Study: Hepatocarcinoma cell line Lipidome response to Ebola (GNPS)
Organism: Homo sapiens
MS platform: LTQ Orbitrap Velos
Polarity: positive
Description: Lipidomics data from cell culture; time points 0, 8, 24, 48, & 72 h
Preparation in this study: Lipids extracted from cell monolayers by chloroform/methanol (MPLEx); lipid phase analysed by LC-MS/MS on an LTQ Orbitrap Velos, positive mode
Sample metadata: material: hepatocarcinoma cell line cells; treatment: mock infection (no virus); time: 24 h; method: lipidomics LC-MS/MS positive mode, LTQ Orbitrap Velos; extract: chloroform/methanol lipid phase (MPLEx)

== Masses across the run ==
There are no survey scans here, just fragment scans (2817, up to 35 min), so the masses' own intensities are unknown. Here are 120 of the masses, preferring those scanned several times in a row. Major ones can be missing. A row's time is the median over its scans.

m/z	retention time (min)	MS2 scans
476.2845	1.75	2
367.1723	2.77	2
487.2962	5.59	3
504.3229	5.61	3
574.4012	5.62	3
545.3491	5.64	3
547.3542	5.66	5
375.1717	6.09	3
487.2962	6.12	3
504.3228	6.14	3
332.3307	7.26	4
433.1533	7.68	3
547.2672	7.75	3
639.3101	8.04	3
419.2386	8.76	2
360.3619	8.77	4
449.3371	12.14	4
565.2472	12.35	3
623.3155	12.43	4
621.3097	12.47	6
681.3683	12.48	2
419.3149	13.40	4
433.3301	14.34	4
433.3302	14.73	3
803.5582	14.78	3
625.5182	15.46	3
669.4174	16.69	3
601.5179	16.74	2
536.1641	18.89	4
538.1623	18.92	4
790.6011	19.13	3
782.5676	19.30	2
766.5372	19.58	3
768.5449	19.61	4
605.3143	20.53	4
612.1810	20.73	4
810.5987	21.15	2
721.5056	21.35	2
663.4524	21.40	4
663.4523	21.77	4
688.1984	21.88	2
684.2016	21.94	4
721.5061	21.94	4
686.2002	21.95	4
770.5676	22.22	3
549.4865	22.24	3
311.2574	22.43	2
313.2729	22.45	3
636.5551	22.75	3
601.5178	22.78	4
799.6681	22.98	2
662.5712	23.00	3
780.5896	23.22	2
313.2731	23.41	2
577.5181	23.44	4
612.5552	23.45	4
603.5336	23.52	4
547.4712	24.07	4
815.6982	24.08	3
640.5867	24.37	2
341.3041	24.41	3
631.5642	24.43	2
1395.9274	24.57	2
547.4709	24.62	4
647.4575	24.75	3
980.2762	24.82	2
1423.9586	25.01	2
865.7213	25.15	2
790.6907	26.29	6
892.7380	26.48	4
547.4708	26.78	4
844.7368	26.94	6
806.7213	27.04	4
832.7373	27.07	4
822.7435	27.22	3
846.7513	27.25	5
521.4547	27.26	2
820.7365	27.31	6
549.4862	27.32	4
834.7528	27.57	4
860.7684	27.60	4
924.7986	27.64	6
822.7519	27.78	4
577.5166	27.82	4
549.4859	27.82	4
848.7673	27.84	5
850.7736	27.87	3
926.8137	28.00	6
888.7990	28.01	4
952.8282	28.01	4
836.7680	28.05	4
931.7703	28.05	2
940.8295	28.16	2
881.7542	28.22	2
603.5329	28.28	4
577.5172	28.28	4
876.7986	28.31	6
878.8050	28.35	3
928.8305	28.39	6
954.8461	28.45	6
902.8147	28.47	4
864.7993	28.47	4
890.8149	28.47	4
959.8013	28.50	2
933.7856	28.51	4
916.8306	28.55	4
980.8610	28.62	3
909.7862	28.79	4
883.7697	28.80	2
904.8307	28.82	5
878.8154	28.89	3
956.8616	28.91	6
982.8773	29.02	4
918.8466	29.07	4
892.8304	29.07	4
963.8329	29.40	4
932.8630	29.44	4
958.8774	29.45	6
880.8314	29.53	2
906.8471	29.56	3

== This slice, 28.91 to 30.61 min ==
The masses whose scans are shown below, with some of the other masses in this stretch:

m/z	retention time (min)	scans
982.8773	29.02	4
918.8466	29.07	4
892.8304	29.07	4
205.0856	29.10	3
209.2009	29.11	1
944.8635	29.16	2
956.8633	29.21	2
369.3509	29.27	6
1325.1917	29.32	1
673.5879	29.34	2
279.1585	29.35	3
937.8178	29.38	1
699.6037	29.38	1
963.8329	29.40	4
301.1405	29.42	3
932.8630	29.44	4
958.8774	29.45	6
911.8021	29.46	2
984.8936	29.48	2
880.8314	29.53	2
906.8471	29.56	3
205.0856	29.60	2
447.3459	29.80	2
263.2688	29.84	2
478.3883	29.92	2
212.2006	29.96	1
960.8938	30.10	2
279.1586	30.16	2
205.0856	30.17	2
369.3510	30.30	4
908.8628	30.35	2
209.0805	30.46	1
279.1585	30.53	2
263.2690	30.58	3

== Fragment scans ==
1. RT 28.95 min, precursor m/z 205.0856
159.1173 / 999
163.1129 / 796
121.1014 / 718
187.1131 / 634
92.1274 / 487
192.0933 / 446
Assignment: Ion formula C12H13O3+; adduct and structure open. This scan alone may not settle the call.

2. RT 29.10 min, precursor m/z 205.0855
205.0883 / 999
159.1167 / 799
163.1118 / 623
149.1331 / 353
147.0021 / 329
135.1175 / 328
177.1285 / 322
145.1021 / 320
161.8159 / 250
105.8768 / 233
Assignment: Ion formula probably C12H13O3+. This scan alone may not settle the call.

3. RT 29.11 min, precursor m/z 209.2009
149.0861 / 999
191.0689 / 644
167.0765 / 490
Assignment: Reads as siloxane background ion. This scan alone may not settle the call.

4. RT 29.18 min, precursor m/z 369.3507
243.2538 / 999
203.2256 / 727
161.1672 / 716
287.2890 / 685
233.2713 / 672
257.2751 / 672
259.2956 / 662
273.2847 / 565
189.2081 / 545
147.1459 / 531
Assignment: Ion formula C27H45+; adduct and structure open. This scan alone may not settle the call. Much of the strong signal is not assigned to this ion.

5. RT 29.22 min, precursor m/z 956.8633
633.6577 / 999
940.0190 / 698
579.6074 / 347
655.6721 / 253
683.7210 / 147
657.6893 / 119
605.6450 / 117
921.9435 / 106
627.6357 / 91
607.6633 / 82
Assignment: Ion formula C61H114NO6+; adduct and structure open.

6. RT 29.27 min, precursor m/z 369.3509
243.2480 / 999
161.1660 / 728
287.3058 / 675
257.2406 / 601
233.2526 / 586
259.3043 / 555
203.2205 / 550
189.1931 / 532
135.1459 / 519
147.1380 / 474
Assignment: Ion formula probably C27H45+. This scan alone may not settle the call. Much of the strong signal is not assigned to this ion.

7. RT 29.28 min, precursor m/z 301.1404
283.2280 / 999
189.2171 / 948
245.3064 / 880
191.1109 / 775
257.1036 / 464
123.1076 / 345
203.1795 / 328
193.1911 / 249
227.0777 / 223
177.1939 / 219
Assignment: Ion formula probably C16H22NaO4+. This scan alone may not settle the call. Much of the strong signal is not assigned to this ion.

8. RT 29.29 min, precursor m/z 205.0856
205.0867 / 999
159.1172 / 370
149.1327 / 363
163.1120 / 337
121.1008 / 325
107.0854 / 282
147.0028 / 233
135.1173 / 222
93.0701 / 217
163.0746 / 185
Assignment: Ion formula probably C12H13O3+. This scan alone may not settle the call.

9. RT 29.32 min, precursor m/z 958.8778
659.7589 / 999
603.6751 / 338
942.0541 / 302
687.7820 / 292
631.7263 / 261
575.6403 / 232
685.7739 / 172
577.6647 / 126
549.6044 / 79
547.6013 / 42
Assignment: Ion formula probably C61H116NO6+.

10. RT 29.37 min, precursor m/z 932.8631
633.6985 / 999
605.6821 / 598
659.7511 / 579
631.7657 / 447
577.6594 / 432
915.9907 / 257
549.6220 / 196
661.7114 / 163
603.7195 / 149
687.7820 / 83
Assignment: Ion formula probably C59H114NO6+.

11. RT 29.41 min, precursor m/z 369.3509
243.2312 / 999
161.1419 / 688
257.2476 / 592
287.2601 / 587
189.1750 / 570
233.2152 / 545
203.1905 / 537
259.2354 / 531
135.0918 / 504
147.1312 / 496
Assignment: Ion formula probably C27H45+. This scan alone may not settle the call. Much of the strong signal is not assigned to this ion.

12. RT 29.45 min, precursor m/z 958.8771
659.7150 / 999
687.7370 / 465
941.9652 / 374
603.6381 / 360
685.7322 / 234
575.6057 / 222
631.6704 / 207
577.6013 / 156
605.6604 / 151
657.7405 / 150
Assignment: Ion formula probably C61H116NO6+.

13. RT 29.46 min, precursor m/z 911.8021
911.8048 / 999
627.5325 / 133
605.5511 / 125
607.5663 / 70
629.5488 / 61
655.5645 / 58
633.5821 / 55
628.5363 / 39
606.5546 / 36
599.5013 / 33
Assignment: Likely formula C57H108O6 ([M+Na]+, ion C57H108NaO6+).
Annotated peaks: 599.5013: C37H68NaO4+; 605.5511: C39H73O4+; 607.5663: C39H75O4+; 627.5325: C39H72NaO4+; 633.5821: C41H77O4+; 655.5645: C41H76NaO4+; 911.8048: precursor

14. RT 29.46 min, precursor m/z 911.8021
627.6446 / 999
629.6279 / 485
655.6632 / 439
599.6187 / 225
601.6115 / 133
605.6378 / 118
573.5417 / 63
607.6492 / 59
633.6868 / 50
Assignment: Ion formula C57H108NaO6+; adduct and structure open. This scan alone may not settle the call.

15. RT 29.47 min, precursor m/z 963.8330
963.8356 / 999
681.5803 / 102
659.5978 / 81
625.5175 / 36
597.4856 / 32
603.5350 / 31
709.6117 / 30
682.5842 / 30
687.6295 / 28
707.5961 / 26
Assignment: Ion formula probably C61H112NaO6+.
Annotated peaks: 603.5350: C39H71O4+; 659.5978: C43H79O4+; 687.6295: C45H83O4+; 707.5961: C45H80NaO4+; 963.8356: precursor

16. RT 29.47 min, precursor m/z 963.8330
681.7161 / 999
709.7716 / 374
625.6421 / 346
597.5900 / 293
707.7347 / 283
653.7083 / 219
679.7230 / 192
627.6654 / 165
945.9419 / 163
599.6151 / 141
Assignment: Ion formula probably C61H112NaO6+. This scan alone may not settle the call.

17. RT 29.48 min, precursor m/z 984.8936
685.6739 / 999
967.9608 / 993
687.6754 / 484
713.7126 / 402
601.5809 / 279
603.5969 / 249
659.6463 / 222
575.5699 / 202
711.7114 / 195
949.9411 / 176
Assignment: Ion formula probably C63H118NO6+.

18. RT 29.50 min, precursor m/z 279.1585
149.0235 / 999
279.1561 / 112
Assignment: Likely formula C16H22O4 ([M+H]+, ion C16H23O4+). Likely class: Benzene and substituted derivatives.
Annotated peaks: 149.0235: C8H5O3+; 279.1561: precursor
Candidates for C16H22O4 [M+H]+, with the chance of each: 0.27 Diisobutyl phthalate, CC(C)COC(=O)c1ccccc1C(=O)OCC(C)C; 0.08 Dibutyl phthalate, CCCCOC(=O)c1ccccc1C(=O)OCCCC; 0.06 Octyl hydrogen phthalate, CCCCCCCCOC(=O)c1ccccc1C(=O)O; 0.59 not listed

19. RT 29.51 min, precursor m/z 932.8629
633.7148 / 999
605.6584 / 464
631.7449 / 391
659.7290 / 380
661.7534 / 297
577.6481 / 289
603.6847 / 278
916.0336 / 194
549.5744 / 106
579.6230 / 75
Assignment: Ion formula probably C59H114NO6+. Likely class: Glycerolipids.
Annotated peaks: 605.6584: C42H85O+

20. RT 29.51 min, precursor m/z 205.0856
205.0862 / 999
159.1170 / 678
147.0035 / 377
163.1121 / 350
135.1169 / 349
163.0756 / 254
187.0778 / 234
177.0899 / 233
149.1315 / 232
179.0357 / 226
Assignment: Ion formula probably C12H13O3+. This scan alone may not settle the call.

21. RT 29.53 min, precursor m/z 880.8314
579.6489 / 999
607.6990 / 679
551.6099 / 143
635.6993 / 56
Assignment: Ion formula probably C55H110NO6+.

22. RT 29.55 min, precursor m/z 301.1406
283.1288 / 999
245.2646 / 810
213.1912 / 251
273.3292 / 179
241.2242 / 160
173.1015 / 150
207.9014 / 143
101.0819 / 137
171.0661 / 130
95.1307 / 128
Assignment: Ion formula probably C16H22NaO4+. This scan alone may not settle the call.

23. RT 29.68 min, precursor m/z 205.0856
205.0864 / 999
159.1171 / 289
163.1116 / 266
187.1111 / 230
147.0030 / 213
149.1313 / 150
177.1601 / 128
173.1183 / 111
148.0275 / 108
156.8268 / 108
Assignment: Ion formula probably C12H13O3+. This scan alone may not settle the call.

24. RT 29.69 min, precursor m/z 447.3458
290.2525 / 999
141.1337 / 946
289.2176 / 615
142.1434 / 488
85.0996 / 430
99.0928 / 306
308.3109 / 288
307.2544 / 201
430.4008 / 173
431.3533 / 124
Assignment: Ion formula probably C28H47O4+. Much of the strong signal is not assigned to this ion.

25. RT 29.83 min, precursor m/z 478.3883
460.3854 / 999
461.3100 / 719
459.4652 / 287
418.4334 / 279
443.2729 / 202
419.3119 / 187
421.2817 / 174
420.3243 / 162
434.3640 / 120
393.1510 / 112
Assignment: Ion formula probably C29H52NO4+. Much of the strong signal is not assigned to this ion.

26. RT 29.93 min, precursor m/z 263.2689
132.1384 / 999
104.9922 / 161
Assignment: Ion formula probably C14H35N2O2+.
Annotated peaks: 132.1384: C7H18NO+

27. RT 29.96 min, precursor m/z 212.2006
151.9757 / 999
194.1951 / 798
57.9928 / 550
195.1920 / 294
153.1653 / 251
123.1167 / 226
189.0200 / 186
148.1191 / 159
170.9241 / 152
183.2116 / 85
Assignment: Ion formula probably C13H26NO+. Much of the strong signal is not assigned to this ion.

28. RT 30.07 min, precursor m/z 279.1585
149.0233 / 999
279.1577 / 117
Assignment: Likely formula C16H22O4 ([M+H]+, ion C16H23O4+). Likely class: Benzene and substituted derivatives.
Annotated peaks: 149.0233: C8H5O3+; 279.1577: precursor
Candidates for C16H22O4 [M+H]+, with the chance of each: 0.27 Dibutyl phthalate, CCCCOC(=O)c1ccccc1C(=O)OCCCC; 0.07 Diisobutyl phthalate, CC(C)COC(=O)c1ccccc1C(=O)OCC(C)C; 0.07 Octyl hydrogen phthalate, CCCCCCCCOC(=O)c1ccccc1C(=O)O; 0.59 not listed

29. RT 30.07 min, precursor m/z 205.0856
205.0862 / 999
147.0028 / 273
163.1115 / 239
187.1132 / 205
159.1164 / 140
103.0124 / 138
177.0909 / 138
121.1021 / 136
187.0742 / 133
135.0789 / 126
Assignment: Ion formula probably C12H13O3+. This scan alone may not settle the call.

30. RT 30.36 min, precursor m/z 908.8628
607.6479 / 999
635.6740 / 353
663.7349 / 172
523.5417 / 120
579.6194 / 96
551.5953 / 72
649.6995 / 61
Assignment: Ion formula C57H114NO6+; adduct and structure open. This scan alone may not settle the call.

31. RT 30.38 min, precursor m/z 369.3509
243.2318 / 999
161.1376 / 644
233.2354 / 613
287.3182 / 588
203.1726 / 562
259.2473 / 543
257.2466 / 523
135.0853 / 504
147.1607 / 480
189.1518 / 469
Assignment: Ion formula C27H45+; adduct and structure open. This scan alone may not settle the call. Much of the strong signal is not assigned to this ion.

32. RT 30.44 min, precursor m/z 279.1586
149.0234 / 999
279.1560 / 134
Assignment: Likely formula C16H22O4 ([M+H]+, ion C16H23O4+).
Annotated peaks: 149.0234: C8H5O3+; 279.1560: precursor
Candidates for C16H22O4 [M+H]+, with the chance of each: 0.28 Dibutyl phthalate, CCCCOC(=O)c1ccccc1C(=O)OCCCC; 0.08 Diisobutyl phthalate, CC(C)COC(=O)c1ccccc1C(=O)OCC(C)C; 0.07 Octyl hydrogen phthalate, CCCCCCCCOC(=O)c1ccccc1C(=O)O; 0.57 not listed

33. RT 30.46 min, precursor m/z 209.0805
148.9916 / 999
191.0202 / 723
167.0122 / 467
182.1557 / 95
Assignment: Ion formula C11H13O4+; adduct and structure open. This scan alone may not settle the call. Much of the strong signal is not assigned to this ion.

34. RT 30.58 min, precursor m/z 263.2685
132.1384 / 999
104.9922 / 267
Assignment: Ion formula probably C14H35N2O2+.
Annotated peaks: 132.1384: C7H18NO+

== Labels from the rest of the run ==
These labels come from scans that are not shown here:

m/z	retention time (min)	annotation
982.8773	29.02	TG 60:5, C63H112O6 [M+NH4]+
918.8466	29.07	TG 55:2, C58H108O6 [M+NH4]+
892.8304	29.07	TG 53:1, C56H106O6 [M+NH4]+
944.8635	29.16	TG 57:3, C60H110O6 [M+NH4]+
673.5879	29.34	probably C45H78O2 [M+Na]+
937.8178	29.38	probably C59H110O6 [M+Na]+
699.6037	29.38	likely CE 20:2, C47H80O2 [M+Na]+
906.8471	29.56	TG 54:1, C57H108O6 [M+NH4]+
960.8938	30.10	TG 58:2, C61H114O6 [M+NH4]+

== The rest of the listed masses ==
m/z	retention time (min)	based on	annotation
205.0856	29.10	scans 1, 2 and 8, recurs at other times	probably C12H13O3+ (perhaps background, or a peak's tail)
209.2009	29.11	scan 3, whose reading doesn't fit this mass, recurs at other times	not assigned (perhaps background, or a peak's tail)
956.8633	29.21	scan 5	probably C61H114NO6+
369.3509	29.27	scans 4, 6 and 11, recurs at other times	probably C27H45+ (the spectrum may be mixed) (perhaps background, or a peak's tail)
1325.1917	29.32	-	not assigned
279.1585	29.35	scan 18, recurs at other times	probably C16H22O4 [M+H]+ (perhaps background, or a peak's tail)
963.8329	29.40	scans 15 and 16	tentatively C61H112NaO6+
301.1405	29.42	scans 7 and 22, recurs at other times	tentatively C16H22NaO4+ (the spectrum may be mixed) (perhaps background, or a peak's tail)
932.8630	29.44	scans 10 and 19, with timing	probably [M+NH4]+ of the molecule that gives 937.8178 (C59H110O6)
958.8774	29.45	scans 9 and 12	tentatively C61H116NO6+
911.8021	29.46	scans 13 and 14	probably C57H108O6 [M+Na]+
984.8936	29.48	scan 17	tentatively C63H118NO6+
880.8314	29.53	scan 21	tentatively C55H110NO6+
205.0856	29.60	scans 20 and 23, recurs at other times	tentatively C12H13O3+ (perhaps background, or a peak's tail)
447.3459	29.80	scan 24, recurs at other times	tentatively C28H47O4+ (the spectrum may be mixed) (perhaps background, or a peak's tail)
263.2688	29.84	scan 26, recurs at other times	tentatively C14H35N2O2+ (perhaps background, or a peak's tail)
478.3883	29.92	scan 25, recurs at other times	tentatively C29H52NO4+ (the spectrum may be mixed) (perhaps background, or a peak's tail)
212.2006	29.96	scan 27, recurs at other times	tentatively C13H26NO+ (the spectrum may be mixed) (perhaps background, or a peak's tail)
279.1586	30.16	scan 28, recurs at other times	probably C16H22O4 [M+H]+ (perhaps background, or a peak's tail)
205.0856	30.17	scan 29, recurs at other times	tentatively C12H13O3+ (perhaps background, or a peak's tail)
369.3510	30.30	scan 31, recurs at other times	probably C27H45+ (the spectrum may be mixed) (perhaps background, or a peak's tail)
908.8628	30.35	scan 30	probably C57H114NO6+
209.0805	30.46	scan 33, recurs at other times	probably C11H13O4+ (the spectrum may be mixed) (perhaps background, or a peak's tail)
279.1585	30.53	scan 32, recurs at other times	probably C16H22O4 [M+H]+ (perhaps background, or a peak's tail)
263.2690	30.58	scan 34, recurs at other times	tentatively C14H35N2O2+ (perhaps background, or a peak's tail)

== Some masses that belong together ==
- At 29.38 min, 2 masses probably come from one molecule, C59H110O6: 937.8178 [M+Na]+ and 932.8630 [M+NH4]+.